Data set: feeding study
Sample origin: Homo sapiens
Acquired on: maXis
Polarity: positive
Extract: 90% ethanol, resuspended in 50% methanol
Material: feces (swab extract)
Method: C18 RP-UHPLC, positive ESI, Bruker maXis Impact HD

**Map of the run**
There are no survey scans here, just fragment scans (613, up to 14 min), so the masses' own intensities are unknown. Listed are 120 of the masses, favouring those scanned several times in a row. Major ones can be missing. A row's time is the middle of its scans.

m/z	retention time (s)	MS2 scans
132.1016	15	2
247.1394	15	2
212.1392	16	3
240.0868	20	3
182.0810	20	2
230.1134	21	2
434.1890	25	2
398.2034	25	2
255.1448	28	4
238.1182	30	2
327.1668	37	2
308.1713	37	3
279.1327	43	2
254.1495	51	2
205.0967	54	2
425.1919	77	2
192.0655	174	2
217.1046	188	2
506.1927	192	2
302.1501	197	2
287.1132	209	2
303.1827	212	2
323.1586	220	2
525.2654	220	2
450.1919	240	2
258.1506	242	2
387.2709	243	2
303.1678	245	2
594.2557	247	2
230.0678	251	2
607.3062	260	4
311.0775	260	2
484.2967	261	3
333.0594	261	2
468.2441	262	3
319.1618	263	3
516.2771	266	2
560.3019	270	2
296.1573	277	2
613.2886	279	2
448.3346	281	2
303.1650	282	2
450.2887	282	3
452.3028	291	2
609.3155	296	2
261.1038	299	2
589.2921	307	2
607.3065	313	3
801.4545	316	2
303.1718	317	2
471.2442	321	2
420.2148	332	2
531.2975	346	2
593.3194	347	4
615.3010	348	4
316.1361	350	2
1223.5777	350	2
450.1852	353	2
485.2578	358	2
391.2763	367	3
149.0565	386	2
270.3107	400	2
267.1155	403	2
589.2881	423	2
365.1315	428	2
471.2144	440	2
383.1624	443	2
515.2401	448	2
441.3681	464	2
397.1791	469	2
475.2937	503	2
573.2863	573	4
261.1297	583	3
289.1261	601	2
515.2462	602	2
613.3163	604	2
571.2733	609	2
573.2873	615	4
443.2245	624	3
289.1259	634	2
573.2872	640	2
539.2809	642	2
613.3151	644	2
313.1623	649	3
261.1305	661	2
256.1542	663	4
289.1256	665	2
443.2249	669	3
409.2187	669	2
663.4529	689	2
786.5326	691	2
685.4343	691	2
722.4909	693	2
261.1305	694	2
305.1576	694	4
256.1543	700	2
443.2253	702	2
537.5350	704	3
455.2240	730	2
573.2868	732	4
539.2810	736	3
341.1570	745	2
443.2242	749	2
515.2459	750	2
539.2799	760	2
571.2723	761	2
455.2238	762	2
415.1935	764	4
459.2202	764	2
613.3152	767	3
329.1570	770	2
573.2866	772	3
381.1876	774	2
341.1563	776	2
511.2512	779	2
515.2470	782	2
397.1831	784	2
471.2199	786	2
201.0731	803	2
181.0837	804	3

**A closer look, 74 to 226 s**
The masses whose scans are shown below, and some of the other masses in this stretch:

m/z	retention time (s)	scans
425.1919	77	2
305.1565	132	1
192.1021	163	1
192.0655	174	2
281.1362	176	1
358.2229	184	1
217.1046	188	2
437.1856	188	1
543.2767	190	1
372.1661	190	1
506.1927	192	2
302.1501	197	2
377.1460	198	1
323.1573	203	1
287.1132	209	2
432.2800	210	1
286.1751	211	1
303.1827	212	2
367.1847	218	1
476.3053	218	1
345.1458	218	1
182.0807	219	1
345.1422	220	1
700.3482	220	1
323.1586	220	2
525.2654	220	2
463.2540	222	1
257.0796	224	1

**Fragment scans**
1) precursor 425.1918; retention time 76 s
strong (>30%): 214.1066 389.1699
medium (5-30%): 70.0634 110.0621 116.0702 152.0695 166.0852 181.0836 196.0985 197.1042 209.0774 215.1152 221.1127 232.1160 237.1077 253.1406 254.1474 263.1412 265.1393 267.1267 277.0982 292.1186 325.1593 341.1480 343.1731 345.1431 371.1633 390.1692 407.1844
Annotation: Ion C20H29N2O8+, likely [M+H]+ of C20H28N2O8; structure open. Estimated probability 0.94. Class: Carboxylic acids and derivatives.
Chance of each structure for C20H28N2O8 [M+H]+:
O=C(O)C(Cc1ccccc1)NC(=O)C1CCCN1CC(=O)C(O)C(O)C(O)CO (in silico): 0.18
O=C(O)C(Cc1ccccc1)NC(=O)C1CCCN1CC1(O)OC(CO)C(O)C1O (in silico): 0.06
something else: 0.76
Peak assignments:
70.0634 = C4H8N+
116.0702 = C5H10NO2+
152.0695 = C8H10NO2+
166.0852 = C9H12NO2+
196.0985 = C10H14NO3+
214.1066 = C10H16NO4+
221.1127 = C8H17N2O5+
232.1160 = C10H18NO5+ (C10H11NO3 lost)
253.1406 = C9H21N2O6+ (C11H8O2 lost)
265.1393 = C10H21N2O6+ (C10H8O2 lost)
277.0982 = C17H13N2O2+
292.1186 = C15H18NO5+ (C5H11NO3 lost)
325.1593 = C12H25N2O8+ (C8H4 lost)
341.1480 = C19H21N2O4+
343.1731 = C17H27O7+ (C3H2N2O lost)
345.1431 = C18H21N2O5+
371.1633 = C20H23N2O5+ (3 H2O lost)
389.1699 = C20H25N2O6+ (2 H2O lost)
407.1844 = C20H27N2O7+ (H2O lost)

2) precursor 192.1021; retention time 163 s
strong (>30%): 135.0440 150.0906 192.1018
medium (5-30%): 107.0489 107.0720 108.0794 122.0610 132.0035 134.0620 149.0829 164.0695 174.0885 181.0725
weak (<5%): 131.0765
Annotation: Composition C11H14NO2+; not identified further. Estimated probability 1.00. Class: Pyridines and derivatives.
Peak assignments:
107.0489 = C7H7O+ (C4H7NO lost)
108.0794 = C7H10N+ (C4H4O2 lost)
122.0610 = C7H8NO+ (C4H6O lost)
135.0440 = C8H7O2+ (C3H7N lost)
150.0906 = C9H12NO+ (C2H2O lost)
164.0695 = C9H10NO2+ (C2H4 lost)
192.1018 = precursor

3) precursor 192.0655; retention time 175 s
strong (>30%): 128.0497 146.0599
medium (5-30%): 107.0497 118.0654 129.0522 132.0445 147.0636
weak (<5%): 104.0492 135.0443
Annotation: Level 2: (2-oxo-2,3-dihydro-1H-indol-3-yl)acetic acid | C10H9NO3 | [M+H]+ | O=C(O)CC1C(O)=Nc2ccccc21 Ambiguous: 2-oxo-1,2,3,4-tetrahydroquinoline-4-carboxylic acid (O=C1CC(C(=O)O)c2ccccc2N1) fits too. (Organoheterocyclic compounds / Indoles and derivatives).
Peak assignments:
104.0492 = C7H6N+ (C3H4O3 lost)
118.0654 = C8H8N+ (C2H2O3 lost)
128.0497 = C9H6N+ (CH2O2 + H2O lost)
132.0445 = C8H6NO+ (C2H4O2 lost)
146.0599 = C9H8NO+ (CH2O2 lost)

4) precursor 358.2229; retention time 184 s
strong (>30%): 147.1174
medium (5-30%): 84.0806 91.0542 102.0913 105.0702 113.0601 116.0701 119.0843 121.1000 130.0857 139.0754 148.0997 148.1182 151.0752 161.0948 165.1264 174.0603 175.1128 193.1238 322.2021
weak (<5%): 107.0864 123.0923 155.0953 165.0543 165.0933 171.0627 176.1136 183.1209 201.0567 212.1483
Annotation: Ion C18H32NO6+, likely [M+H]+ of C18H31NO6; structure open. Estimated probability 0.84.
Peak assignments:
84.0806 = C5H10N+
91.0542 = C7H7+
102.0913 = C5H12NO+
105.0702 = C8H9+
107.0864 = C8H11+
113.0601 = C6H9O2+
116.0701 = C5H10NO2+
119.0843 = C9H11+
121.1000 = C9H13+
130.0857 = C6H12NO2+
139.0754 = C8H11O2+
147.1174 = C11H15+
151.0752 = C9H11O2+
161.0948 = C11H13O+
165.1264 = C11H17O+ (C7H15NO5 lost)
175.1128 = C12H15O+
193.1238 = C12H17O2+ (C6H15NO4 lost)
322.2021 = C18H28NO4+ (2 H2O lost)

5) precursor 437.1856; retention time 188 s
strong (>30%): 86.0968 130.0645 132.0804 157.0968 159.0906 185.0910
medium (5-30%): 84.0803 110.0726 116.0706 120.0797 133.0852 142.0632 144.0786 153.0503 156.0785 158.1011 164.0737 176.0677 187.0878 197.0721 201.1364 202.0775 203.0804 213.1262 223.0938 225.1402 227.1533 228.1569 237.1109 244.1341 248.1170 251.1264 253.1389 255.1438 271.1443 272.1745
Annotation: Low-mass fragments fit 116.0706 C5H10NO2+, 86.0968 C5H12N+, 84.0803 C5H10N+.

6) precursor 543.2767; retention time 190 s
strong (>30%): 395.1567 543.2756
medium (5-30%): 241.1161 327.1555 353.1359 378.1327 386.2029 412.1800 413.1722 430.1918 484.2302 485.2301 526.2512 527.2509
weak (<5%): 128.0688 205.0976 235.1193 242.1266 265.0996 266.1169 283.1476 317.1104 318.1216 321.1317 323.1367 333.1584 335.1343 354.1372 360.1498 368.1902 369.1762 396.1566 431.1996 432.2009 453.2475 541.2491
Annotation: Losses from the precursor: NH3 to 526.2512. Candidate ion formulas, none certain: C26H40N4NaO7+ 0.12; C28H39N4O7+ 0.11.

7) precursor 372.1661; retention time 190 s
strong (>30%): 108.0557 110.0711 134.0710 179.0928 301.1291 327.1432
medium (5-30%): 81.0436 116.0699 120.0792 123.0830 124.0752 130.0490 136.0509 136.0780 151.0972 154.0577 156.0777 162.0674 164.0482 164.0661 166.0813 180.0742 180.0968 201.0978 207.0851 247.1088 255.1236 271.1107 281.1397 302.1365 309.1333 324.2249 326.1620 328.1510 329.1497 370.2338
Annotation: Best ion formula, uncertain: C18H22N5O4+. Estimated probability 0.61.
Peak assignments:
81.0436 = C4H5N2+
108.0557 = C5H6N3+
110.0711 = C5H8N3+
116.0699 = C5H10NO2+
120.0792 = C8H10N+
124.0752 = C7H10NO+
130.0490 = C5H8NO3+
134.0710 = C7H8N3+
136.0509 = C6H6N3O+
156.0777 = C6H10N3O2+
164.0661 = C4H10N3O4+
166.0813 = C4H12N3O4+
179.0928 = C8H11N4O+ (C10H11NO3 lost)
201.0978 = C7H13N4O3+ (C11H9NO lost)
247.1088 = C13H15N2O3+ (C5H7N3O lost)
281.1397 = C16H17N4O+ (C2H5NO3 lost)
301.1291 = C15H17N4O3+ (C3H5NO lost)
309.1333 = C17H17N4O2+ (CH5NO2 lost)
326.1620 = C17H20N5O2+ (CH2O2 lost)
327.1432 = C17H19N4O3+ (CH3NO lost)

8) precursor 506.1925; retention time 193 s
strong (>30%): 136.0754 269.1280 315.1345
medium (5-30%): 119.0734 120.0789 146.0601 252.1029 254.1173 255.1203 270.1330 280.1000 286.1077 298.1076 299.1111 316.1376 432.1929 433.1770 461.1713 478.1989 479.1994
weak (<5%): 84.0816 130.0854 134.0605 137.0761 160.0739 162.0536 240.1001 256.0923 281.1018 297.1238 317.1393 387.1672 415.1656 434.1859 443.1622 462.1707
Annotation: Ion C27H28N3O7+, likely [M+H]+ of C27H27N3O7; structure open. Estimated probability 0.99. Class: Carboxylic acids and derivatives.
Chance of each structure for C27H27N3O7 [M+H]+:
NC1Cc2ccc(O)c(c2)Oc2ccc(cc2)CC(C(=O)O)NC(=O)C(Cc2ccc(O)cc2)NC1=O (in silico): 0.14
NC1Cc2ccc(cc2)Oc2cc(ccc2O)CC(C(=O)O)N=C(O)C(Cc2ccc(O)cc2)N=C1O (in silico): 0.03
something else: 0.83
Peak assignments:
84.0816 = C5H10N+
136.0754 = C8H10NO+
146.0601 = C9H8NO+
162.0536 = C9H8NO2+
252.1029 = C16H14NO2+
254.1173 = C16H16NO2+
256.0923 = C10H14N3O5+
269.1280 = C16H17N2O2+
286.1077 = C16H16NO4+
298.1076 = C17H16NO4+
315.1345 = C17H19N2O4+ (C10H9NO3 lost)
432.1929 = C25H26N3O4+ (C2H2O3 lost)
433.1770 = C25H25N2O5+ (C2H3NO2 lost)
443.1622 = C26H23N2O5+ (CH5NO2 lost)
461.1713 = C26H25N2O6+ (CH3NO lost)
478.1989 = C26H28N3O6+ (CO lost)

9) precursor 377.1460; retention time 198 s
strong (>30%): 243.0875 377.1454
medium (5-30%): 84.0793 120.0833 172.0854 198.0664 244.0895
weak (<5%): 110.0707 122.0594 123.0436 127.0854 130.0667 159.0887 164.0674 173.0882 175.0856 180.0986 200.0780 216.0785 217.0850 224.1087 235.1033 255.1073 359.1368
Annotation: [M+H]+ of C17H20N4O6: Riboflavin, Cc1cc2nc3c(=O)[nH]c(=O)nc-3n(CC(O)C(O)C(O)CO)c2cc1C. Estimated probability 0.90.
Chance of each structure for C17H20N4O6 [M+H]+:
Riboflavin, Cc1cc2nc3c(=O)[nH]c(=O)nc-3n(CC(O)C(O)C(O)CO)c2cc1C: 0.90
something else: 0.10
Peak assignments:
84.0793 = C5H10N+
110.0707 = C5H8N3+
172.0854 = C10H10N3+
198.0664 = C11H8N3O+ (C6H13NO5 lost)
377.1454 = precursor

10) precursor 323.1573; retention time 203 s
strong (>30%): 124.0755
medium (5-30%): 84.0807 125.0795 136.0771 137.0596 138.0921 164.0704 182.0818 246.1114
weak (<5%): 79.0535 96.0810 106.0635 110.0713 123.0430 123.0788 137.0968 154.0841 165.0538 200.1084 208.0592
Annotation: Composition C16H23N2O5+; not identified further. Estimated probability 0.98.
Peak assignments:
84.0807 = C5H10N+
96.0810 = C6H10N+
106.0635 = C7H8N+
124.0755 = C7H10NO+ (C9H13NO4 lost)
136.0771 = C8H10NO+ (C8H13NO4 lost)
138.0921 = C8H12NO+ (C8H11NO4 lost)
164.0704 = C9H10NO2+ (C7H13NO3 lost)
182.0818 = C9H12NO3+ (C7H11NO2 lost)
208.0592 = C10H10NO4+ (C6H13NO lost)
246.1114 = C14H16NO3+ (C2H7NO2 lost)

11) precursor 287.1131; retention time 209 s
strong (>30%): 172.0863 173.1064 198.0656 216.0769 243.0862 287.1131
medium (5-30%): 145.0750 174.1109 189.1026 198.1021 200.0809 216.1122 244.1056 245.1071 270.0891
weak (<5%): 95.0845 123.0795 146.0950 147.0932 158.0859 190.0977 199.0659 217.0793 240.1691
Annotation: Likely 10-(2-hydroxyethyl)-7,8-dimethylbenzo[g]pteridine-2,4-dione, Cc1cc2nc3c(=O)[nH]c(=O)nc-3n(CCO)c2cc1C (C14H14N4O3, [M+H]+). Estimated probability 0.77. Class: Pteridines and derivatives.
Chance of each structure for C14H14N4O3 [M+H]+:
10-(2-hydroxyethyl)-7,8-dimethylbenzo[g]pteridine-2,4-dione, Cc1cc2nc3c(=O)[nH]c(=O)nc-3n(CCO)c2cc1C: 0.77
something else: 0.23
Peak assignments:
145.0750 = C9H9N2+ (C5H6N2O3 lost)
172.0863 = C10H10N3+ (C4H5NO3 lost)
173.1064 = C11H13N2+ (C3H2N2O3 lost)
189.1026 = C11H13N2O+ (C3H2N2O2 lost)
190.0977 = C10H12N3O+ (C4H3NO2 lost)
198.0656 = C11H8N3O+ (C3H7NO2 lost)
198.1021 = C12H12N3+ (C2H3NO3 lost)
200.0809 = C11H10N3O+ (C3H5NO2 lost)
216.0769 = C11H10N3O2+ (C3H5NO lost)
216.1122 = C12H14N3O+ (C2HNO2 lost)
243.0862 = C12H11N4O2+ (C2H4O lost)
244.1056 = C13H14N3O2+ (HNCO lost)
270.0891 = C14H12N3O3+ (NH3 lost)
287.1131 = precursor

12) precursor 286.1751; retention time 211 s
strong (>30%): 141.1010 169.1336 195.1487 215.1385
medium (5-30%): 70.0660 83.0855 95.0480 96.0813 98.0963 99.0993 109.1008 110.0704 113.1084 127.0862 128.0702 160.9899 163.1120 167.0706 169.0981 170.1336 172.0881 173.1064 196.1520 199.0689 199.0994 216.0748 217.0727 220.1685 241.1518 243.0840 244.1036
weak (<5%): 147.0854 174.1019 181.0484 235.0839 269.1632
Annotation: Losses from the precursor: CH3NO to 241.1518. Low-mass fragments fit 113.1084 C6H13N2+, 98.0963 C6H12N+, 96.0813 C6H10N+, 83.0855 C6H11+, 70.0660 C4H8N+. Candidate ion formulas, none certain: C13H24N3O4+ 0.18.

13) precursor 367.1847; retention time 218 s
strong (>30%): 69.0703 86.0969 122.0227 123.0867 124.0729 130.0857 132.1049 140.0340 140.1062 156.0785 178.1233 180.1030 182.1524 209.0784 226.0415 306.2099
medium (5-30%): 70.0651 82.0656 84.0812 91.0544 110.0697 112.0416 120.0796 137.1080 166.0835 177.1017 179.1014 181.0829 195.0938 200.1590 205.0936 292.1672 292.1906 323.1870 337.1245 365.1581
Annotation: Low-mass fragments fit 137.1080 C8H13N2+, 91.0544 C7H7+, 86.0969 C5H12N+, 84.0812 C5H10N+, 82.0656 C5H8N+, 70.0651 C4H8N+, 69.0703 C5H9+.

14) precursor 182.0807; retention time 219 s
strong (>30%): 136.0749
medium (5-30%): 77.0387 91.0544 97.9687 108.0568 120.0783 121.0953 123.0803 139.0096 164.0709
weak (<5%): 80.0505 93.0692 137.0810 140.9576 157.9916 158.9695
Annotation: Ion C9H12NO3+, likely [M+H]+ of C9H11NO3; structure open. Estimated probability 0.89.
Peak assignments:
77.0387 = C6H5+ (C3H7NO3 lost)
80.0505 = C5H6N+ (C4H6O3 lost)
91.0544 = C7H7+ (C2H5NO3 lost)
93.0692 = C7H9+ (C2H3NO3 lost)
136.0749 = C8H10NO+ (CH2O2 lost)
164.0709 = C9H10NO2+ (H2O lost)

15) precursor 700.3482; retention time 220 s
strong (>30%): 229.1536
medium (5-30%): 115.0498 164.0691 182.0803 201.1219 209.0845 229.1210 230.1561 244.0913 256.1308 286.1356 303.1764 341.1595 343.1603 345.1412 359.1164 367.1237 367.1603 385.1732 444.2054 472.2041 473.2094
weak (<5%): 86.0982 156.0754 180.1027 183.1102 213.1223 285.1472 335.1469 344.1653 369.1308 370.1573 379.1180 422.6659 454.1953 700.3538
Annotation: Best ion formula, uncertain: C30H50N7O12+. Estimated probability 0.69.
Peak assignments:
115.0498 = C4H7N2O2+
180.1027 = C10H14NO2+
183.1102 = C4H15N4O4+
229.1536 = C11H21N2O3+
700.3538 = precursor

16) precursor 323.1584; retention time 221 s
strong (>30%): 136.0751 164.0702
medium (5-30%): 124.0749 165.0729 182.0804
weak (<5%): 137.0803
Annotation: Best ion formula, uncertain: C16H23N2O5+. Estimated probability 0.51.
Peak assignments:
124.0749 = C7H10NO+ (C9H13NO4 lost)
136.0751 = C8H10NO+ (C8H13NO4 lost)
164.0702 = C9H10NO2+ (C7H13NO3 lost)
182.0804 = C9H12NO3+ (C7H11NO2 lost)

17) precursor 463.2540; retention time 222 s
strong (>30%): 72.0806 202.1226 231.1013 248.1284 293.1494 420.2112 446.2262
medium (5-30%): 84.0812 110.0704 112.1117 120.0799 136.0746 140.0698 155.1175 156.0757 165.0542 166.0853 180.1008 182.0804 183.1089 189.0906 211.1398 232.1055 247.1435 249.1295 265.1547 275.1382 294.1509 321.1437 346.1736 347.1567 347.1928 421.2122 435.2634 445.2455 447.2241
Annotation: Ion C23H35N4O6+, likely [M+H]+ of C23H34N4O6; structure open. Estimated probability 0.79.
Peak assignments:
72.0806 = C4H10N+
84.0812 = C5H10N+
110.0704 = C5H8N3+
112.1117 = C7H14N+
120.0799 = C8H10N+
136.0746 = C8H10NO+
140.0698 = C7H10NO2+
155.1175 = C8H15N2O+
156.0757 = C6H10N3O2+
165.0542 = C9H9O3+
166.0853 = C9H12NO2+
180.1008 = C10H14NO2+
182.0804 = C9H12NO3+
183.1089 = C4H15N4O4+
189.0906 = C12H13O2+
202.1226 = C13H16NO+
211.1398 = C6H19N4O4+
231.1013 = C14H15O3+
247.1435 = C14H19N2O2+
248.1284 = C14H18NO3+
265.1547 = C14H21N2O3+ (C9H14N2O3 lost)
275.1382 = C15H19N2O3+ (C8H16N2O3 lost)
293.1494 = C15H21N2O4+ (C8H14N2O2 lost)
321.1437 = C16H21N2O5+ (C7H14N2O lost)
346.1736 = C18H24N3O4+ (C5H11NO2 lost)
347.1567 = C18H23N2O5+ (C5H12N2O lost)
347.1928 = C14H27N4O6+ (C9H8 lost)
420.2112 = C21H30N3O6+ (C2H5N lost)
435.2634 = C22H35N4O5+ (CO lost)
445.2455 = C23H33N4O5+ (H2O lost)
446.2262 = C23H32N3O6+ (NH3 lost)
447.2241 = C22H31N4O6+ (CH4 lost)

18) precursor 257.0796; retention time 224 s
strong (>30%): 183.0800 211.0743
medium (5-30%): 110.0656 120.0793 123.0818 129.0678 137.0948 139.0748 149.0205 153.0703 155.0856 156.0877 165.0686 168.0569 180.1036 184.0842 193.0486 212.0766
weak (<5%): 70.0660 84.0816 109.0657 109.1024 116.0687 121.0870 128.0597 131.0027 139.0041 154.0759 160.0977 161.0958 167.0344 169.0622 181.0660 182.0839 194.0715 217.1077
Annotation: Ion C15H13O4+, likely [M+H]+ of C15H12O4; structure open. Estimated probability 0.81.
Chance of each structure for C15H12O4 [M+H]+:
2-pyrano[4,3-c]chromen-9-ylpropanoic acid, CC(C(=O)O)c1ccc2c(c1)C1=COC=CC1=CO2: 0.17
2-dibenzo-p-dioxin-2-ylpropanoic acid, CC(C(=O)O)c1ccc2c(c1)Oc1ccccc1O2: 0.04
something else: 0.79
Peak assignments:
153.0703 = C12H9+ (C3H4O4 lost)
155.0856 = C12H11+ (C3H2O4 lost)
165.0686 = C13H9+ (C2H4O4 lost)
183.0800 = C13H11O+ (C2H2O3 lost)
193.0486 = C10H9O4+ (C5H4 lost)
211.0743 = C14H11O2+ (CH2O2 lost)

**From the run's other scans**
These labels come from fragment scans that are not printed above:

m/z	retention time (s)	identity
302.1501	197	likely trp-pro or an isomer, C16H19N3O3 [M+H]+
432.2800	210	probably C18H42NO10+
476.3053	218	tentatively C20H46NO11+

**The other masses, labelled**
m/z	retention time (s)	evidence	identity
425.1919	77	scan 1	probably C20H28N2O8 [M+H]+
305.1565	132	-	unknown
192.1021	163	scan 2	C11H14NO2+
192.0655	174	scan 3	putatively (2-oxo-2,3-dihydro-1H-indol-3-yl)acetic acid or an isomer, C10H9NO3 [M+H]+
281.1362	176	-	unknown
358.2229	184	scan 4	probably C18H31NO6 [M+H]+
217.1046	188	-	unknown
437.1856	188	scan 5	unknown
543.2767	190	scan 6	unknown
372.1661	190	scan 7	tentatively C18H22N5O4+
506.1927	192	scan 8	probably C27H27N3O7 [M+H]+
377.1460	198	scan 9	Riboflavin, C17H20N4O6 [M+H]+
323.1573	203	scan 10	C16H23N2O5+
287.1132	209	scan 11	likely 10-(2-hydroxyethyl)-7,8-dimethylbenzo[g]pteridine-2,4-dione, C14H14N4O3 [M+H]+
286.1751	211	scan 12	unknown
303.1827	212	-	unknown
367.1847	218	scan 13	unknown
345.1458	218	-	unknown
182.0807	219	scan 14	probably C9H11NO3 [M+H]+
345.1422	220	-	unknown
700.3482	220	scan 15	tentatively C30H50N7O12+
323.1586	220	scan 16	tentatively C16H23N2O5+
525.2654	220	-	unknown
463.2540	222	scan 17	probably C23H34N4O6 [M+H]+
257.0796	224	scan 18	probably C15H12O4 [M+H]+